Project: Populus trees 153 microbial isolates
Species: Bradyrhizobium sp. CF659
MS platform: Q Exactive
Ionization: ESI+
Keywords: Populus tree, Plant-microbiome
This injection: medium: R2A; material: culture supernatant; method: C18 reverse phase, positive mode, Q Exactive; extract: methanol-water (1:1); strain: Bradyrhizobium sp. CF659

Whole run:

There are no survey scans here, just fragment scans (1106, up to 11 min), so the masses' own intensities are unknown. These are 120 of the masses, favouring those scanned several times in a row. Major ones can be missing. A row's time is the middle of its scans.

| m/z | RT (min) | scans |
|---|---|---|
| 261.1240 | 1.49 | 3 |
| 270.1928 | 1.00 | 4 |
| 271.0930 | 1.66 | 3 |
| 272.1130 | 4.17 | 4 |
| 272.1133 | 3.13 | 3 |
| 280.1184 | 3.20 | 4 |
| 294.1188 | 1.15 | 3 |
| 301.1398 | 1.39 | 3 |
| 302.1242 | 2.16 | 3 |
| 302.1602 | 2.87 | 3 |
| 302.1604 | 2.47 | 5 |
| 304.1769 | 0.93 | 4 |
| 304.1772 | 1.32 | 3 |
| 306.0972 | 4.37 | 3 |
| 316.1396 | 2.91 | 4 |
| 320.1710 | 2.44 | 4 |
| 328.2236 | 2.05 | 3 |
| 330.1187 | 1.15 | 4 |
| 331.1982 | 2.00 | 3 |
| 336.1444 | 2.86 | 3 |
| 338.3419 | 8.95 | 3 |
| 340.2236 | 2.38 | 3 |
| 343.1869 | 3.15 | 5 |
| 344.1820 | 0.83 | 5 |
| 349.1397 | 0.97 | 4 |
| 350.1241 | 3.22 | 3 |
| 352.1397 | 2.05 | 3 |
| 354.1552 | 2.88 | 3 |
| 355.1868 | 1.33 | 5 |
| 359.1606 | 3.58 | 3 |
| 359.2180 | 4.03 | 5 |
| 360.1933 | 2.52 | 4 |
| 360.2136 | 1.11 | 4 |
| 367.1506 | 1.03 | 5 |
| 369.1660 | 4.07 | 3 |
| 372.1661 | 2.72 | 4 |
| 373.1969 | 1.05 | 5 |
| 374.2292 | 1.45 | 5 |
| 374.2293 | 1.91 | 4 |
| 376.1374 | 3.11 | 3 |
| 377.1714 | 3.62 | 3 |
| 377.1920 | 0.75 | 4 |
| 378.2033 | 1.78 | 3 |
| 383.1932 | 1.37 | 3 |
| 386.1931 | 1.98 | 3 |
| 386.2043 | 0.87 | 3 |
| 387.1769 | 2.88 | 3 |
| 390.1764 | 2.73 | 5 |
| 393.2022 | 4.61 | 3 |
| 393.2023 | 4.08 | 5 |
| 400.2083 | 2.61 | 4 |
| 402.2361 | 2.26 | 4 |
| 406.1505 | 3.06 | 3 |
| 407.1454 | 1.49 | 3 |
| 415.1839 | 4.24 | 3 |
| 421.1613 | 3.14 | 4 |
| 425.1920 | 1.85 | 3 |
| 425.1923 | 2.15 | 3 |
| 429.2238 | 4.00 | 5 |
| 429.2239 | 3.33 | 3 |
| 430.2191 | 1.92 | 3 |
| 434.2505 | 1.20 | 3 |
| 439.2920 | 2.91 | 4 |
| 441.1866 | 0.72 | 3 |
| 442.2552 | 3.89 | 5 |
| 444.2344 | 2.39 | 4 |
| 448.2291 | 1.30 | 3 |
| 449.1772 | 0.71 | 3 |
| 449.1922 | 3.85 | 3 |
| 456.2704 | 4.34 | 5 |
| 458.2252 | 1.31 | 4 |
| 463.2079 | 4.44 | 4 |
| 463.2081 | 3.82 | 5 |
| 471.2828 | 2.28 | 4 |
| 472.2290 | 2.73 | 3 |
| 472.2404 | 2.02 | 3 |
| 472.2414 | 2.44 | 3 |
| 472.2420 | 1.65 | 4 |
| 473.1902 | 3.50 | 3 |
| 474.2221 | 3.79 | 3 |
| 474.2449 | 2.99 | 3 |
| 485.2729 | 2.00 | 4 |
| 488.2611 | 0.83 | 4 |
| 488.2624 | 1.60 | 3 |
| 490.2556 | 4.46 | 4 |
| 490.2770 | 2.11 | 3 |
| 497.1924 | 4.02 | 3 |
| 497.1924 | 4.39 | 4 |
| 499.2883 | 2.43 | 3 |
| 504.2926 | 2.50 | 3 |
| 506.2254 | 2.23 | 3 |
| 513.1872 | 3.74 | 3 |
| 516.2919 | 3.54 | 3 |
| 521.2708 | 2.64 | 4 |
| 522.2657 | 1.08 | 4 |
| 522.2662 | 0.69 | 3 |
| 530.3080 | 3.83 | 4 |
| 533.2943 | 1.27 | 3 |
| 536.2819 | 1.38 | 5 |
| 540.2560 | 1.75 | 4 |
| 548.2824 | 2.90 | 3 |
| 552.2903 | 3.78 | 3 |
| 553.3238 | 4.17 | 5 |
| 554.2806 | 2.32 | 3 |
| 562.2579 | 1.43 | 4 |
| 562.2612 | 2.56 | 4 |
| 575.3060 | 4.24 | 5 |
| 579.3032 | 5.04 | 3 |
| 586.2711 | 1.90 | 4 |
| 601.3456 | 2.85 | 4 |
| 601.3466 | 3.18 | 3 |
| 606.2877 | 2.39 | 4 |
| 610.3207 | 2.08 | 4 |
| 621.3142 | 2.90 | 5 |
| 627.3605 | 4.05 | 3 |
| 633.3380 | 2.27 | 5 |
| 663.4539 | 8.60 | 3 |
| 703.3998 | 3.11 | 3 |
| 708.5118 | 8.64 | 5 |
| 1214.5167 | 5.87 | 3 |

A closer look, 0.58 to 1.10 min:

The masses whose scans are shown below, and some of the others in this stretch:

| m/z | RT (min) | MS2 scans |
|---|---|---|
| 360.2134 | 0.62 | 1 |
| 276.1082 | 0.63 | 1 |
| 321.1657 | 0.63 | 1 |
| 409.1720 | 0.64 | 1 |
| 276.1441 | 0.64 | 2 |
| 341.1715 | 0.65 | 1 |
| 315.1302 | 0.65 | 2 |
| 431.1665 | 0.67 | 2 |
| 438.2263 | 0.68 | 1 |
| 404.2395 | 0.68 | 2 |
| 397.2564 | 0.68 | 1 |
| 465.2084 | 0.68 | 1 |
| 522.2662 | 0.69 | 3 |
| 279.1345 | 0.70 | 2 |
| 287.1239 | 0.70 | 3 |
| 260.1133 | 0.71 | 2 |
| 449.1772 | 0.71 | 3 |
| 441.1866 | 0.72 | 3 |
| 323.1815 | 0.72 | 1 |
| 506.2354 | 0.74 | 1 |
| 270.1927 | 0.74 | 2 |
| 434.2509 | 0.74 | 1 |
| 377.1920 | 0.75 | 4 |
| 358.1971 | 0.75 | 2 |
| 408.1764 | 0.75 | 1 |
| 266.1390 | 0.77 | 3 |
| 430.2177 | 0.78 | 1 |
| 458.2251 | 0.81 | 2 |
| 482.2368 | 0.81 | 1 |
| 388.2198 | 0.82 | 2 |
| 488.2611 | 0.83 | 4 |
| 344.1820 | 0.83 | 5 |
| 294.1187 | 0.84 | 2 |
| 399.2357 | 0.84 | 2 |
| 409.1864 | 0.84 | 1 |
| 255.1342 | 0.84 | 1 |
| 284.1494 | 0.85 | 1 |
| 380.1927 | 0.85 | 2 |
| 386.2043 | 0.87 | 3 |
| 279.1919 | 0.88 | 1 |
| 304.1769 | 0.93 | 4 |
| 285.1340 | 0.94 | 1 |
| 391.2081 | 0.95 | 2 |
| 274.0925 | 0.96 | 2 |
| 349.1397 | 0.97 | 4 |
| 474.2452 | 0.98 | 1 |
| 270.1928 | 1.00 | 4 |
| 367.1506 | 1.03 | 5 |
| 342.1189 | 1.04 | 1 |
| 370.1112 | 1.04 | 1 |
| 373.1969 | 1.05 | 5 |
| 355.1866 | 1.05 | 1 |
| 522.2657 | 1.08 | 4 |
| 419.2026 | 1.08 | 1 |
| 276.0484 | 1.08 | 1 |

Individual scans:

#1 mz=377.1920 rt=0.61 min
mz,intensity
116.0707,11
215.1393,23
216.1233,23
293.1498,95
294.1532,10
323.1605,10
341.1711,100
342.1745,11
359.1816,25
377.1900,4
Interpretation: Ion C16H29N2O8+, likely [M+H]+ of C16H28N2O8; structure open. Likely class: Carboxylic acids and derivatives.
Peaks: m/z 377.1900 precursor | m/z 359.1816 C16H27N2O7+ loss of H2O | m/z 341.1711 C16H25N2O6+ loss of 2 H2O | m/z 323.1605 C16H23N2O5+ loss of 3 H2O | m/z 293.1498 C15H21N2O4+ | m/z 216.1233 C10H18NO4+ loss of C6H11NO4 | m/z 215.1393 C10H19N2O3+ loss of C6H10O5 | m/z 116.0707 C5H10NO2+
Structure candidates for C16H28N2O8 [M+H]+, most likely first: CC(C)C(NCC(=O)C(O)C(O)C(O)CO)C(=O)N1CCCC1C(=O)O (in silico) 0.12 | other 0.88

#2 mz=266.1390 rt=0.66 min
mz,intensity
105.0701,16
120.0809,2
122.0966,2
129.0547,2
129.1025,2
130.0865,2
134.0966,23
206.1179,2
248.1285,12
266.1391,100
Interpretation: The ion is C14H20NO4+.
Peaks: m/z 266.1391 precursor | m/z 248.1285 C14H18NO3+ loss of H2O | m/z 206.1179 C12H16NO2+ loss of C2H4O2 | m/z 134.0966 C9H12N+ loss of C5H8O4 | m/z 130.0865 C6H12NO2+ loss of C8H8O2 | m/z 129.0547 C6H9O3+ loss of C8H11NO | m/z 122.0966 C8H12N+ loss of C6H8O4 | m/z 120.0809 C8H10N+ loss of C6H10O4 | m/z 105.0701 C8H9+ loss of C6H11NO4

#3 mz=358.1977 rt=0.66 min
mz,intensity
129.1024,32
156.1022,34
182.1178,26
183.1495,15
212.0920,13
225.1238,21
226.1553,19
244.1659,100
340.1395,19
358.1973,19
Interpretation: Ion C16H28N3O6+, likely [M+H]+ of C16H27N3O6; structure open.
Peaks: m/z 358.1973 precursor | m/z 244.1659 C11H22N3O3+ loss of C5H6O3 | m/z 226.1553 C11H20N3O2+ loss of C5H8O4 | m/z 225.1238 C11H17N2O3+ loss of C5H11NO3 | m/z 212.0920 C10H14NO4+ loss of C6H14N2O2 | m/z 183.1495 C10H19N2O+ loss of C6H9NO5 | m/z 182.1178 C10H16NO2+ loss of C6H12N2O4 | m/z 156.1022 C8H14NO2+

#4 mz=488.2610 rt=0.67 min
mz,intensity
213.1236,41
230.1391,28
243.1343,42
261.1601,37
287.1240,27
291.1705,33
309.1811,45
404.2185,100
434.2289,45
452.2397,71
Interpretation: Ion C22H38N3O9+, likely [M+H]+ of C22H37N3O9; structure open.
Peaks: m/z 452.2397 C22H34N3O7+ loss of 2 H2O | m/z 434.2289 C22H32N3O6+ loss of 3 H2O | m/z 404.2185 C21H30N3O5+ | m/z 309.1811 C16H25N2O4+ loss of C6H13NO5 | m/z 291.1705 C16H23N2O3+ loss of C6H15NO6 | m/z 287.1240 C12H19N2O6+ | m/z 261.1601 C15H21N2O2+ | m/z 243.1343 C11H19N2O4+ | m/z 230.1391 C11H20NO4+ | m/z 213.1236 C10H17N2O3+

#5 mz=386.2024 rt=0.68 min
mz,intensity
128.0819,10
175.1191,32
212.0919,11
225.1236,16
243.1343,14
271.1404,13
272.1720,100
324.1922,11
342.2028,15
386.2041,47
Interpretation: Fragments with one fitting formula: 128.0819 C5H10N3O+.

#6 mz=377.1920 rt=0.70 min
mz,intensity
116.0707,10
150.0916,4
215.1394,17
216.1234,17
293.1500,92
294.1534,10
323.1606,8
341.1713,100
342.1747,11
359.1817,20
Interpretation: Ion C16H29N2O8+, likely [M+H]+ of C16H28N2O8; structure open.
Peaks: m/z 359.1817 C16H27N2O7+ loss of H2O | m/z 341.1713 C16H25N2O6+ loss of 2 H2O | m/z 323.1606 C16H23N2O5+ loss of 3 H2O | m/z 293.1500 C15H21N2O4+ | m/z 216.1234 C10H18NO4+ loss of C6H11NO4 | m/z 215.1394 C10H19N2O3+ loss of C6H10O5 | m/z 116.0707 C5H10NO2+
Structure candidates for C16H28N2O8 [M+H]+, most likely first: CC(C)C(NCC(=O)C(O)C(O)C(O)CO)C(=O)N1CCCC1C(=O)O (in silico) 0.12 | other 0.88

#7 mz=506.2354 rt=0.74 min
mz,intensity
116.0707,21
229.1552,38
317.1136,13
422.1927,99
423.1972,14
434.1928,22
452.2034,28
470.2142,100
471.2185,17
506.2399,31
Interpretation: Ion C21H36N3O11+, likely [M+H]+ of C21H35N3O11; structure open. A better scan would help confirm this.
Peaks: m/z 506.2399 precursor | m/z 470.2142 C21H32N3O9+ loss of 2 H2O | m/z 452.2034 C21H30N3O8+ loss of 3 H2O | m/z 434.1928 C21H28N3O7+ | m/z 422.1927 C20H28N3O7+ | m/z 229.1552 C11H21N2O3+ | m/z 116.0707 C5H10NO2+

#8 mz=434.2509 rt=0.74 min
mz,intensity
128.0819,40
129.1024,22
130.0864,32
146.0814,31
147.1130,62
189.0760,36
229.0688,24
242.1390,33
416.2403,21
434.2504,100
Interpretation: Ion C19H36N3O8+, likely [M+H]+ of C19H35N3O8; structure open. A better scan would help confirm this.
Peaks: m/z 434.2504 precursor | m/z 416.2403 C19H34N3O7+ loss of H2O | m/z 242.1390 C12H20NO4+ loss of C7H16N2O4 | m/z 229.0688 C8H11N3O5+• | m/z 189.0760 C8H13O5+ | m/z 147.1130 C6H15N2O2+ | m/z 146.0814 C6H12NO3+ | m/z 130.0864 C6H12NO2+ | m/z 128.0819 C5H10N3O+

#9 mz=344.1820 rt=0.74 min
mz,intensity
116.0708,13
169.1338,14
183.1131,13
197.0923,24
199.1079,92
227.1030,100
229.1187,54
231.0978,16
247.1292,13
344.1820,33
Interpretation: Ion C15H26N3O6+, likely [M+H]+ of C15H25N3O6; structure open. Likely class: Carboxylic acids and derivatives.
Peaks: m/z 344.1820 precursor | m/z 247.1292 C10H19N2O5+ loss of C5H7NO | m/z 231.0978 C9H15N2O5+ loss of C6H11NO | m/z 229.1187 C10H17N2O4+ loss of C5H9NO2 | m/z 227.1030 C10H15N2O4+ loss of C5H11NO2 | m/z 199.1079 C9H15N2O3+ loss of C6H11NO3 | m/z 197.0923 C9H13N2O3+ loss of C6H13NO3 | m/z 183.1131 C9H15N2O2+ loss of C6H11NO4 | m/z 169.1338 C9H17N2O+ loss of C6H9NO5 | m/z 116.0708 C5H10NO2+
Structure candidates for C15H25N3O6 [M+H]+, most likely first: Pro-Glu-Val, CC(C)C(NC(=O)C(CCC(=O)O)NC(=O)C1CCCN1)C(=O)O 0.43 | other 0.57

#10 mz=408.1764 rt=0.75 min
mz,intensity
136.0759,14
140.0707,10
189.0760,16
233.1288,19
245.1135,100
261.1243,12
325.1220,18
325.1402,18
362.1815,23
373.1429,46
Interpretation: Likely Tyr-Pro-Glu, NC(Cc1ccc(O)cc1)C(=O)N1CCCC1C(=O)NC(CCC(=O)O)C(=O)O or a close isomer (C19H25N3O7, [M+H]+).
Peaks: m/z 325.1402 C15H21N2O6+ loss of C4H5NO | m/z 261.1243 C14H17N2O3+ loss of C5H9NO4 | m/z 245.1135 C10H17N2O5+ loss of C9H9NO2 | m/z 233.1288 C13H17N2O2+ loss of C6H9NO5 | m/z 189.0760 C8H13O5+ | m/z 140.0707 C7H10NO2+ | m/z 136.0759 C8H10NO+

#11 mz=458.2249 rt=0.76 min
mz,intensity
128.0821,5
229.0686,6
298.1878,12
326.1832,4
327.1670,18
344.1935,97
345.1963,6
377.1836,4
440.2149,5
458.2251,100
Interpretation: Ion formula probably C19H32N5O8+.
Peaks: m/z 458.2251 precursor | m/z 440.2149 C19H30N5O7+ loss of H2O | m/z 377.1836 C18H25N4O5+ | m/z 344.1935 C14H26N5O5+ loss of C5H6O3 | m/z 327.1670 C14H23N4O5+ loss of C5H9NO3 | m/z 326.1832 C14H24N5O4+ loss of C5H8O4 | m/z 298.1878 C13H24N5O3+ loss of C6H8O5 | m/z 128.0821 C5H10N3O+

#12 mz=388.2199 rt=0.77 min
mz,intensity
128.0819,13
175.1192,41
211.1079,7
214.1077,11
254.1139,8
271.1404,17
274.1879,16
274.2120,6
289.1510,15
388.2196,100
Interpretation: Ion C16H30N5O6+, likely [M+H]+ of C16H29N5O6; structure open. Likely class: Carboxylic acids and derivatives.
Peaks: m/z 388.2196 precursor | m/z 289.1510 C11H21N4O5+ loss of C5H9NO | m/z 274.2120 C13H28N3O3+ loss of C3H2N2O3 | m/z 274.1879 C11H24N5O3+ loss of C5H6O3 | m/z 271.1404 C11H19N4O4+ loss of C5H11NO2 | m/z 254.1139 C11H16N3O4+ loss of C5H14N2O2 | m/z 214.1077 C10H16NO4+ loss of C6H14N4O2 | m/z 211.1079 C10H15N2O3+ loss of C6H15N3O3 | m/z 175.1192 C6H15N4O2+ | m/z 128.0819 C5H10N3O+

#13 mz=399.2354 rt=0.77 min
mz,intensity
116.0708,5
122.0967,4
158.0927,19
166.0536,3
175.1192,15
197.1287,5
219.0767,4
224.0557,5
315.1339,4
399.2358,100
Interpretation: Tentatively CC(C)CC(NC(=O)C1CCC(=O)N1)C(=O)NC(CCCN=C(N)N)C(=O)O or a related isomer (C17H30N6O5, [M+H]+).
Peaks: m/z 399.2358 precursor | m/z 224.0557 C10H10NO5+ loss of C7H21N5 | m/z 219.0767 C11H11N2O3+ | m/z 197.1287 C10H17N2O2+ | m/z 175.1192 C6H15N4O2+ | m/z 166.0536 C11H6N2+• | m/z 158.0927 C6H12N3O2+ | m/z 122.0967 C8H12N+ | m/z 116.0708 C5H10NO2+
Structure candidates for C17H30N6O5 [M+H]+, most likely first: CC(C)CC(NC(=O)C1CCC(=O)N1)C(=O)NC(CCCN=C(N)N)C(=O)O 0.13 | other 0.87

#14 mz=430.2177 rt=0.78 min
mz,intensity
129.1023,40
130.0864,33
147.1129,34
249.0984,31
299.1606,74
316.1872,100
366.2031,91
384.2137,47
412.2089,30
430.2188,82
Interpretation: Losses from the precursor: CH2O2 + H2O to 366.2031. Formula candidates: C19H32N3O8+ 0.63. Top candidate: [M+H]+ of C19H31N3O8. Under C19H32N3O8+: fragments: 412.2089 C19H30N3O7+, 384.2137 C18H30N3O6+, 366.2031 C18H28N3O5+, 316.1872 C14H26N3O5+, 299.1606 C14H23N2O5+, 147.1129 C6H15N2O2+, 130.0864 C6H12NO2+.

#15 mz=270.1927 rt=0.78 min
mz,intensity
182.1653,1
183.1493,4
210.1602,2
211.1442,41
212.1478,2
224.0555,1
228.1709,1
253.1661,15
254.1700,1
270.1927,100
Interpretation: Ion C12H24N5O2+, likely [M+H]+ of C12H23N5O2; structure open.
Peaks: m/z 270.1927 precursor | m/z 253.1661 C12H21N4O2+ loss of NH3 | m/z 211.1442 C11H19N2O2+ loss of CH5N3 | m/z 210.1602 C11H20N3O+ loss of CH4N2O | m/z 183.1493 C10H19N2O+ loss of C2H5N3O
Structure candidates for C12H23N5O2 [M+H]+, most likely first: cyclo(L-Leu-Arg), CC(C)CC1NC(=O)C(CCCNC(=N)N)NC1=O 0.43 | CCC(C)C1NC(=O)C(CCCNC(=N)N)NC1=O (in silico) 0.04 | other 0.53

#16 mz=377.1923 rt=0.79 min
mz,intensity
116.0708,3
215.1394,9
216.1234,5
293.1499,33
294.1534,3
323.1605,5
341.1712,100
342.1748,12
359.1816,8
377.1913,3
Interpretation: Ion C16H29N2O8+, likely [M+H]+ of C16H28N2O8; structure open. Likely class: Carboxylic acids and derivatives.
Peaks: m/z 377.1913 precursor | m/z 359.1816 C16H27N2O7+ loss of H2O | m/z 341.1712 C16H25N2O6+ loss of 2 H2O | m/z 323.1605 C16H23N2O5+ loss of 3 H2O | m/z 293.1499 C15H21N2O4+ | m/z 216.1234 C10H18NO4+ loss of C6H11NO4 | m/z 215.1394 C10H19N2O3+ loss of C6H10O5
Structure candidates for C16H28N2O8 [M+H]+, most likely first: CC(C)C(NCC(=O)C(O)C(O)C(O)CO)C(=O)N1CCCC1C(=O)O (in silico) 0.12 | other 0.88

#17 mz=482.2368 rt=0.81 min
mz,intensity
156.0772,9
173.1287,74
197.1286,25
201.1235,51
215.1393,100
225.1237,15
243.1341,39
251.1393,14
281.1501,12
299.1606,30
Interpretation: Ion formula probably C19H36N3O11+.
Peaks: m/z 299.1606 C14H23N2O5+ loss of C5H13NO6 | m/z 251.1393 C13H19N2O3+ | m/z 243.1341 C11H19N2O4+ | m/z 225.1237 C11H17N2O3+ | m/z 215.1393 C10H19N2O3+ | m/z 201.1235 C9H17N2O3+ | m/z 197.1286 C10H17N2O2+ | m/z 173.1287 C8H17N2O2+ | m/z 156.0772 C6H10N3O2+

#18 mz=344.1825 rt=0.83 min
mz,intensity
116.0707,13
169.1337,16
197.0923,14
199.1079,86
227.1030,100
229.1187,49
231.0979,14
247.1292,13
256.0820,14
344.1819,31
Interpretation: Ion C15H26N3O6+, likely [M+H]+ of C15H25N3O6; structure open. Likely class: Carboxylic acids and derivatives.
Peaks: m/z 344.1819 precursor | m/z 256.0820 C11H14NO6+ loss of C4H12N2 | m/z 247.1292 C10H19N2O5+ loss of C5H7NO | m/z 231.0979 C9H15N2O5+ loss of C6H11NO | m/z 229.1187 C10H17N2O4+ loss of C5H9NO2 | m/z 227.1030 C10H15N2O4+ loss of C5H11NO2 | m/z 199.1079 C9H15N2O3+ loss of C6H11NO3 | m/z 197.0923 C9H13N2O3+ loss of C6H13NO3 | m/z 169.1337 C9H17N2O+ loss of C6H9NO5 | m/z 116.0707 C5H10NO2+
Structure candidates for C15H25N3O6 [M+H]+, most likely first: Pro-Glu-Val, CC(C)C(NC(=O)C(CCC(=O)O)NC(=O)C1CCCN1)C(=O)O 0.43 | other 0.57

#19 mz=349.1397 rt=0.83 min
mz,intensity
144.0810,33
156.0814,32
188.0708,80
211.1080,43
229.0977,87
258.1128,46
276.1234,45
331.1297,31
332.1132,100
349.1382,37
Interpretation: The ion is C17H21N2O6+.
Peaks: m/z 349.1382 precursor | m/z 332.1132 C17H18NO6+ loss of NH3 | m/z 331.1297 C17H19N2O5+ loss of H2O | m/z 276.1234 C15H18NO4+ loss of C2H3NO2 | m/z 258.1128 C15H16NO3+ loss of C2H5NO3 | m/z 229.0977 C13H13N2O2+ loss of C4H8O4 | m/z 211.1080 C10H15N2O3+ loss of C7H6O3 | m/z 188.0708 C11H10NO2+ loss of C6H11NO4 | m/z 156.0814 C11H10N+ loss of C6H11NO6 | m/z 144.0810 C10H10N+

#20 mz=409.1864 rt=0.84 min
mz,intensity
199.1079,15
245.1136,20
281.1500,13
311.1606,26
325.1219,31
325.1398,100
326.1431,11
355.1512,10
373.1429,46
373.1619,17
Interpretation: Ion formula probably C22H25N4O4+. A better scan would help confirm this.

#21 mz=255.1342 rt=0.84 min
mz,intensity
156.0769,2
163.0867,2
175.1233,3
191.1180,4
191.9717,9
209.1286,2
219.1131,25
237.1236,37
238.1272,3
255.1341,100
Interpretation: Ion C12H19N2O4+, likely [M+H]+ of C12H18N2O4; structure open.
Peaks: m/z 255.1341 precursor | m/z 237.1236 C12H17N2O3+ loss of H2O | m/z 219.1131 C12H15N2O2+ loss of 2 H2O | m/z 209.1286 C11H17N2O2+ loss of CH2O2 | m/z 191.1180 C11H15N2O+ loss of CH2O2 + H2O | m/z 175.1233 C11H15N2+ loss of CH4O4 | m/z 163.0867 C9H11N2O+ loss of C3H8O3

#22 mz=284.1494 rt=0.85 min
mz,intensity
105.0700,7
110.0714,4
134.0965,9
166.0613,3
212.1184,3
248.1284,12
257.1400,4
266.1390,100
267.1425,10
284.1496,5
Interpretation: Ion C14H22NO5+, likely [M+H]+ of C14H21NO5; structure open.
Peaks: m/z 284.1496 precursor | m/z 266.1390 C14H20NO4+ loss of H2O | m/z 248.1284 C14H18NO3+ loss of 2 H2O | m/z 134.0965 C9H12N+ loss of C5H10O5 | m/z 105.0700 C8H9+ loss of C6H13NO5
Structure candidates for C14H21NO5 [M+H]+, most likely first: 3,4,5,6-tetrahydroxy-2-(2-phenylethylamino)hexanal, O=CC(NCCc1ccccc1)C(O)C(O)C(O)CO 0.14 | OCC1OC(O)(CNCCc2ccccc2)C(O)C1O (in silico) 0.05 | OC1COC(O)(CNCCc2ccccc2)C(O)C1O (in silico) 0.05 | OCC1(O)OC(CNCCc2ccccc2)C(O)C1O 0.03 | other 0.73

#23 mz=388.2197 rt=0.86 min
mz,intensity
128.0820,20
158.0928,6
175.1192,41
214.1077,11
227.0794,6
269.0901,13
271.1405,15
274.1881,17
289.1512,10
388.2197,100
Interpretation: Ion C16H30N5O6+, likely [M+H]+ of C16H29N5O6; structure open. Likely class: Carboxylic acids and derivatives.
Peaks: m/z 388.2197 precursor | m/z 289.1512 C11H21N4O5+ loss of C5H9NO | m/z 274.1881 C11H24N5O3+ loss of C5H6O3 | m/z 271.1405 C11H19N4O4+ loss of C5H11NO2 | m/z 269.0901 C12H15NO6+• | m/z 227.0794 C10H13NO5+• | m/z 214.1077 C10H16NO4+ loss of C6H14N4O2 | m/z 175.1192 C6H15N4O2+ | m/z 158.0928 C6H12N3O2+ | m/z 128.0820 C5H10N3O+

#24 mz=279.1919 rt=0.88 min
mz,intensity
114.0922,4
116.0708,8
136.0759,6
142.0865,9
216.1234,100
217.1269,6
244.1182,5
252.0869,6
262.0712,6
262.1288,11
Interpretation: Fragments with one fitting formula: 116.0708 C5H10NO2+. Formula candidates: C12H27N2O5+ 0.15.

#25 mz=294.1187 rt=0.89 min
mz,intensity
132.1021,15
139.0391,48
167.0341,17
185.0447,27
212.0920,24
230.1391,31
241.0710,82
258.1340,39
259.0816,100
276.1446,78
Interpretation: The ion is C11H20NO8+.
Peaks: m/z 259.0816 C11H15O7+ loss of H2O + NH3 | m/z 241.0710 C11H13O6+ loss of 2 H2O + NH3 | m/z 212.0920 C10H14NO4+ | m/z 185.0447 C8H9O5+ | m/z 167.0341 C8H7O4+ | m/z 139.0391 C7H7O3+

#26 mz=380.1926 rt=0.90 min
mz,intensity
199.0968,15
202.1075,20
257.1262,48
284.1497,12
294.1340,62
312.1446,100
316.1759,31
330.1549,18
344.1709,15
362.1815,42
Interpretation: Ion formula probably C17H26N5O5+. A better scan would help confirm this.
Peaks: m/z 362.1815 C17H24N5O4+ loss of H2O | m/z 344.1709 C17H22N5O3+ loss of 2 H2O | m/z 316.1759 C16H22N5O2+ loss of CH2O2 + H2O | m/z 312.1446 C16H18N5O2+ | m/z 294.1340 C15H20NO5+ loss of C2H6N4 | m/z 257.1262 C12H19NO5+• | m/z 202.1075 C9H16NO4+ loss of C8H10N4O | m/z 199.0968 C10H15O4+ loss of C7H11N5O
Structure candidates for C17H25N5O5 [M+H]+, most likely first: CC(=O)NC(CCCN=C(N)N)C(=O)NC(Cc1ccc(O)cc1)C(=O)O 0.17 | other 0.83

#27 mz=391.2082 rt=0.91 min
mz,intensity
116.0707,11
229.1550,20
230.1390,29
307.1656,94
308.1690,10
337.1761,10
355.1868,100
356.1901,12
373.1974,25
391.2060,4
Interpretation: Ion C17H31N2O8+, likely [M+H]+ of C17H30N2O8; structure open. Likely class: Carboxylic acids and derivatives.
Peaks: m/z 391.2060 precursor | m/z 373.1974 C17H29N2O7+ loss of H2O | m/z 355.1868 C17H27N2O6+ loss of 2 H2O | m/z 337.1761 C17H25N2O5+ loss of 3 H2O | m/z 307.1656 C16H23N2O4+ | m/z 230.1390 C11H20NO4+ loss of C6H11NO4 | m/z 229.1550 C11H21N2O3+ loss of C6H10O5 | m/z 116.0707 C5H10NO2+
Structure candidates for C17H30N2O8 [M+H]+, most likely first: CC(C)CC(NCC(=O)C(O)C(O)C(O)CO)C(=O)N1CCCC1C(=O)O (in silico) 0.15 | other 0.85

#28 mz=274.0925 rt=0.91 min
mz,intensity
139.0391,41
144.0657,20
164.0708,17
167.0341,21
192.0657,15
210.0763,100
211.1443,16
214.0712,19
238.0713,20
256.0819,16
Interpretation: Ion C11H16NO7+, likely [M+H]+ of C11H15NO7; structure open.
Peaks: m/z 256.0819 C11H14NO6+ loss of H2O | m/z 238.0713 C11H12NO5+ loss of 2 H2O | m/z 214.0712 C9H12NO5+ loss of C2H4O2 | m/z 210.0763 C10H12NO4+ loss of CH2O2 + H2O | m/z 192.0657 C10H10NO3+ | m/z 167.0341 C8H7O4+ loss of C3H9NO3 | m/z 164.0708 C9H10NO2+ loss of C2H6O5 | m/z 144.0657 C6H10NO3+ loss of C5H6O4 | m/z 139.0391 C7H7O3+ loss of C4H9NO4

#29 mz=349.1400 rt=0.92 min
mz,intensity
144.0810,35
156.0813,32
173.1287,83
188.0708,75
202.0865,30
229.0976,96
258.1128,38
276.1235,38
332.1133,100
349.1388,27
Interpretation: The ion is C17H21N2O6+.
Peaks: m/z 349.1388 precursor | m/z 332.1133 C17H18NO6+ loss of NH3 | m/z 276.1235 C15H18NO4+ loss of C2H3NO2 | m/z 258.1128 C15H16NO3+ loss of C2H5NO3 | m/z 229.0976 C13H13N2O2+ loss of C4H8O4 | m/z 202.0865 C12H12NO2+ loss of C5H9NO4 | m/z 188.0708 C11H10NO2+ loss of C6H11NO4 | m/z 156.0813 C11H10N+ loss of C6H11NO6 | m/z 144.0810 C10H10N+

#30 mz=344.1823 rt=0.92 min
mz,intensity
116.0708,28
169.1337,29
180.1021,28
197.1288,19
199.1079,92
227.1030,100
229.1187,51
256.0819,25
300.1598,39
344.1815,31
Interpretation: Tentatively Pro-Glu-Val, CC(C)C(NC(=O)C(CCC(=O)O)NC(=O)C1CCCN1)C(=O)O or a related isomer (C15H25N3O6, [M+H]+). Likely class: Carboxylic acids and derivatives.
Peaks: m/z 344.1815 precursor | m/z 256.0819 C11H14NO6+ loss of C4H12N2 | m/z 229.1187 C10H17N2O4+ loss of C5H9NO2 | m/z 227.1030 C10H15N2O4+ loss of C5H11NO2 | m/z 199.1079 C9H15N2O3+ loss of C6H11NO3 | m/z 197.1288 C10H17N2O2+ loss of C5H9NO4 | m/z 180.1021 C10H14NO2+ loss of C5H12N2O4 | m/z 169.1337 C9H17N2O+ loss of C6H9NO5 | m/z 116.0708 C5H10NO2+
Structure candidates for C15H25N3O6 [M+H]+, most likely first: Pro-Glu-Val, CC(C)C(NC(=O)C(CCC(=O)O)NC(=O)C1CCCN1)C(=O)O 0.43 | other 0.57

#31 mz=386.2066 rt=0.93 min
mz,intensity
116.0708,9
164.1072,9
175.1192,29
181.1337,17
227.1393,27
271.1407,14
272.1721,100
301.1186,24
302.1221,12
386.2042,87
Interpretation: Fragments with one fitting formula: 164.1072 C10H14NO+, 116.0708 C5H10NO2+.

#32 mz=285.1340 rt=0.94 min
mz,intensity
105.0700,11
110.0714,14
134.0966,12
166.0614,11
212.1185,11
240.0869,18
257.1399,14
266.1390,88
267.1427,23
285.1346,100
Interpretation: Ion formula probably C15H17N4O2+.

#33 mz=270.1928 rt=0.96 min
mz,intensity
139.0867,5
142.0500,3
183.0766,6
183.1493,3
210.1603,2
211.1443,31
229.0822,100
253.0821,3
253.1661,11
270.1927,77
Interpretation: The ion is C12H24N5O2+. A better scan would help confirm this.

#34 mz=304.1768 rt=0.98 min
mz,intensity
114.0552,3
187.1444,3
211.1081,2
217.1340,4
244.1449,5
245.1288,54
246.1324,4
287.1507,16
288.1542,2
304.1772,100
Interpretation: Tentatively N=C(N)NCCCC1NC(=O)C(Cc2ccccc2)NC1=O or a related isomer (C15H21N5O2, [M+H]+). Likely class: Carboxylic acids and derivatives.
Peaks: m/z 304.1772 precursor | m/z 287.1507 C15H19N4O2+ loss of NH3 | m/z 245.1288 C14H17N2O2+ loss of CH5N3 | m/z 244.1449 C14H18N3O+ loss of CH4N2O | m/z 217.1340 C13H17N2O+ loss of C2H5N3O | m/z 187.1444 C9H19N2O2+ loss of C6H3N3 | m/z 114.0552 C5H8NO2+ loss of C10H14N4

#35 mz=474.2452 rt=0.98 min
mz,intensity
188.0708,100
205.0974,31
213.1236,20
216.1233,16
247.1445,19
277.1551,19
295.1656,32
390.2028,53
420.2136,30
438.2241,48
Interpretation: Ion formula probably C21H36N3O9+. Another ion of the same compound would help confirm this.
Peaks: m/z 438.2241 C21H32N3O7+ loss of 2 H2O | m/z 420.2136 C21H30N3O6+ loss of 3 H2O | m/z 390.2028 C20H28N3O5+ | m/z 295.1656 C15H23N2O4+ loss of C6H13NO5 | m/z 277.1551 C15H21N2O3+ loss of C6H15NO6 | m/z 247.1445 C14H19N2O2+ | m/z 216.1233 C10H18NO4+ | m/z 213.1236 C10H17N2O3+ | m/z 205.0974 C11H13N2O2+ | m/z 188.0708 C11H10NO2+

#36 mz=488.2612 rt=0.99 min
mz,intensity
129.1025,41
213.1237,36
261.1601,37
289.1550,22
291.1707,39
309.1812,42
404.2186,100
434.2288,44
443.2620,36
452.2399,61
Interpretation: Ion C22H38N3O9+, likely [M+H]+ of C22H37N3O9; structure open.
Peaks: m/z 452.2399 C22H34N3O7+ loss of 2 H2O | m/z 443.2620 C21H37N3O7+• | m/z 434.2288 C22H32N3O6+ loss of 3 H2O | m/z 404.2186 C21H30N3O5+ | m/z 309.1812 C16H25N2O4+ loss of C6H13NO5 | m/z 291.1707 C16H23N2O3+ loss of C6H15NO6 | m/z 261.1601 C15H21N2O2+ | m/z 213.1237 C10H17N2O3+

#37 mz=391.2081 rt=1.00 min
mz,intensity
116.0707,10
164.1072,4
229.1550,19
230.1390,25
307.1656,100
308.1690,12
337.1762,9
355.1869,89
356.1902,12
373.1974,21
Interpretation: Ion C17H31N2O8+, likely [M+H]+ of C17H30N2O8; structure open. Likely class: Carboxylic acids and derivatives.
Peaks: m/z 373.1974 C17H29N2O7+ loss of H2O | m/z 355.1869 C17H27N2O6+ loss of 2 H2O | m/z 337.1762 C17H25N2O5+ loss of 3 H2O | m/z 307.1656 C16H23N2O4+ | m/z 230.1390 C11H20NO4+ loss of C6H11NO4 | m/z 229.1550 C11H21N2O3+ loss of C6H10O5 | m/z 164.1072 C10H14NO+ | m/z 116.0707 C5H10NO2+
Structure candidates for C17H30N2O8 [M+H]+, most likely first: CC(C)CC(NCC(=O)C(O)C(O)C(O)CO)C(=O)N1CCCC1C(=O)O (in silico) 0.15 | other 0.85

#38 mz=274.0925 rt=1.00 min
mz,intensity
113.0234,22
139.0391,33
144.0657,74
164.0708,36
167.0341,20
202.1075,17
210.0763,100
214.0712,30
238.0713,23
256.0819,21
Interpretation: Ion C11H16NO7+, likely [M+H]+ of C11H15NO7; structure open. Likely class: Carboxylic acids and derivatives.
Peaks: m/z 256.0819 C11H14NO6+ loss of H2O | m/z 238.0713 C11H12NO5+ loss of 2 H2O | m/z 214.0712 C9H12NO5+ loss of C2H4O2 | m/z 210.0763 C10H12NO4+ loss of CH2O2 + H2O | m/z 202.1075 C9H16NO4+ loss of C2O3 | m/z 167.0341 C8H7O4+ loss of C3H9NO3 | m/z 164.0708 C9H10NO2+ loss of C2H6O5 | m/z 144.0657 C6H10NO3+ loss of C5H6O4 | m/z 139.0391 C7H7O3+ loss of C4H9NO4 | m/z 113.0234 C5H5O3+ loss of C6H11NO4

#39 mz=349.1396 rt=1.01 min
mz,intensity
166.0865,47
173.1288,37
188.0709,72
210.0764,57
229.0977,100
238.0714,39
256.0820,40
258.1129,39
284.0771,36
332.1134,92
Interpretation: The ion is C17H21N2O6+.
Peaks: m/z 332.1134 C17H18NO6+ loss of NH3 | m/z 258.1129 C15H16NO3+ loss of C2H5NO3 | m/z 256.0820 C11H14NO6+ loss of C6H7N | m/z 238.0714 C11H12NO5+ loss of C6H9NO | m/z 229.0977 C13H13N2O2+ loss of C4H8O4 | m/z 210.0764 C10H12NO4+ loss of C7H9NO2 | m/z 188.0709 C11H10NO2+ loss of C6H11NO4 | m/z 166.0865 C9H12NO2+ loss of C8H9NO4

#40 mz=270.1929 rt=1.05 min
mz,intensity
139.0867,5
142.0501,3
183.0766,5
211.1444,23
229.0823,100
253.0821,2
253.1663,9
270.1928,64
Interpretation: The ion is C12H24N5O2+. A better scan would help confirm this. Some main peaks are unassigned, so the spectrum may be mixed.

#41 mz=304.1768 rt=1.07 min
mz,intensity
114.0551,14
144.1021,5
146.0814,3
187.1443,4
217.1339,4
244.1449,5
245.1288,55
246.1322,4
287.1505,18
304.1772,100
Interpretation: Tentatively N=C(N)NCCCC1NC(=O)C(Cc2ccccc2)NC1=O or a related isomer (C15H21N5O2, [M+H]+). Likely class: Carboxylic acids and derivatives.
Peaks: m/z 304.1772 precursor | m/z 287.1505 C15H19N4O2+ loss of NH3 | m/z 245.1288 C14H17N2O2+ loss of CH5N3 | m/z 244.1449 C14H18N3O+ loss of CH4N2O | m/z 217.1339 C13H17N2O+ loss of C2H5N3O | m/z 187.1443 C9H19N2O2+ loss of C6H3N3 | m/z 144.1021 C7H14NO2+ loss of C8H8N4 | m/z 114.0551 C5H8NO2+ loss of C10H14N4

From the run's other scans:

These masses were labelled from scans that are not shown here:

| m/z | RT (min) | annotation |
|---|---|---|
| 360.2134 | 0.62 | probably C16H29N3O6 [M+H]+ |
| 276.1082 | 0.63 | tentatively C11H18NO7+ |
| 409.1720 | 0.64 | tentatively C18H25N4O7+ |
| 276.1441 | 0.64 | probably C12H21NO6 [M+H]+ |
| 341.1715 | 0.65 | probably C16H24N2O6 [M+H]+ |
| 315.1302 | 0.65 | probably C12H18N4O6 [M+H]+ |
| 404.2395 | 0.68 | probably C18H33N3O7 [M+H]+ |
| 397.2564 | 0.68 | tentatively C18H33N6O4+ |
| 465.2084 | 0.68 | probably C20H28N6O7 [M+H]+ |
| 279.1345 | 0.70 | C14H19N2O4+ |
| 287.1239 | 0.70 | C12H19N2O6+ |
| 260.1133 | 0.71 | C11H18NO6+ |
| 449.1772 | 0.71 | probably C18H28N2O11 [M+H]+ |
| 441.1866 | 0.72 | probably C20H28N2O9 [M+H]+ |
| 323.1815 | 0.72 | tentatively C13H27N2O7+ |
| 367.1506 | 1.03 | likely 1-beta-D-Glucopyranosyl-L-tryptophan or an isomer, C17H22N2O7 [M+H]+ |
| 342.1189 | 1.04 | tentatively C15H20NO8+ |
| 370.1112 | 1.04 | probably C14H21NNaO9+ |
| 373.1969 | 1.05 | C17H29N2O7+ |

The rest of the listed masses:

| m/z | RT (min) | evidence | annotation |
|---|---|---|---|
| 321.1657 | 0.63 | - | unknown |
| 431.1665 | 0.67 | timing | probably [M+H-H2O]+ of the molecule that gives 449.1772 (C18H28N2O11) |
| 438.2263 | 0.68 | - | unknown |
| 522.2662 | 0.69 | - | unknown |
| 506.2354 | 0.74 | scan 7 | probably C21H35N3O11 [M+H]+ |
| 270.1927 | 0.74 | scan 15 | probably C12H23N5O2 [M+H]+ |
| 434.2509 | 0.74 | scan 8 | probably C19H35N3O8 [M+H]+ |
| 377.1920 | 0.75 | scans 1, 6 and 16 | probably C16H28N2O8 [M+H]+ |
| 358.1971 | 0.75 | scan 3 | probably C16H27N3O6 [M+H]+ |
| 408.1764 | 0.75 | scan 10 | likely Tyr-Pro-Glu or an isomer, C19H25N3O7 [M+H]+ |
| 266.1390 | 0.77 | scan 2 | C14H20NO4+ |
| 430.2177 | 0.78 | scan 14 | unknown |
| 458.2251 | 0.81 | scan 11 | tentatively C19H32N5O8+ |
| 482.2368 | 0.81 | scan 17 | tentatively C19H36N3O11+ |
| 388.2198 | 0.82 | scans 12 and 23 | probably C16H29N5O6 [M+H]+ |
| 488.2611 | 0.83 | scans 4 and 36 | probably C22H37N3O9 [M+H]+ |
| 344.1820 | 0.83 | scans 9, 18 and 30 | tentatively Pro-Glu-Val or an isomer, C15H25N3O6 [M+H]+ |
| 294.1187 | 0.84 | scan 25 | C11H20NO8+ |
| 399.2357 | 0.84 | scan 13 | tentatively CC(C)CC(NC(=O)C1CCC(=O)N1)C(=O)NC(CCCN=C(N)N)C(=O)O or an isomer, C17H30N6O5 [M+H]+ |
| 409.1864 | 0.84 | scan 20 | tentatively C22H25N4O4+ |
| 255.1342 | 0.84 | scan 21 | probably C12H18N2O4 [M+H]+ |
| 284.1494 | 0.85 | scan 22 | probably C14H21NO5 [M+H]+ |
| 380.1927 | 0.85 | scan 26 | tentatively C17H26N5O5+ |
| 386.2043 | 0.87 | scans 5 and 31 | unknown |
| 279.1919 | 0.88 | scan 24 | unknown |
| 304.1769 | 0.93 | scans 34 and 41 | tentatively N=C(N)NCCCC1NC(=O)C(Cc2ccccc2)NC1=O or an isomer, C15H21N5O2 [M+H]+ |
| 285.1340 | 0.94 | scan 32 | tentatively C15H17N4O2+ |
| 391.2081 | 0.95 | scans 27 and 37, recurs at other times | probably C17H30N2O8 [M+H]+ (perhaps background, or a peak's tail) |
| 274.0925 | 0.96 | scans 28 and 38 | probably C11H15NO7 [M+H]+ |
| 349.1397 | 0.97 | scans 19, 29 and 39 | C17H21N2O6+ |
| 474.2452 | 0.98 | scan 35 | tentatively C21H36N3O9+ |
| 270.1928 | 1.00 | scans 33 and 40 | probably C12H24N5O2+ |
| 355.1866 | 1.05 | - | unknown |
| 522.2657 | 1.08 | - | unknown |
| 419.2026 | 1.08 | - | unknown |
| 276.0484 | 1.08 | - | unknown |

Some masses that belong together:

- At 0.71 min, 2 masses probably come from one molecule, C18H28N2O11: 449.1772 [M+H]+ and 431.1665 [M+H-H2O]+.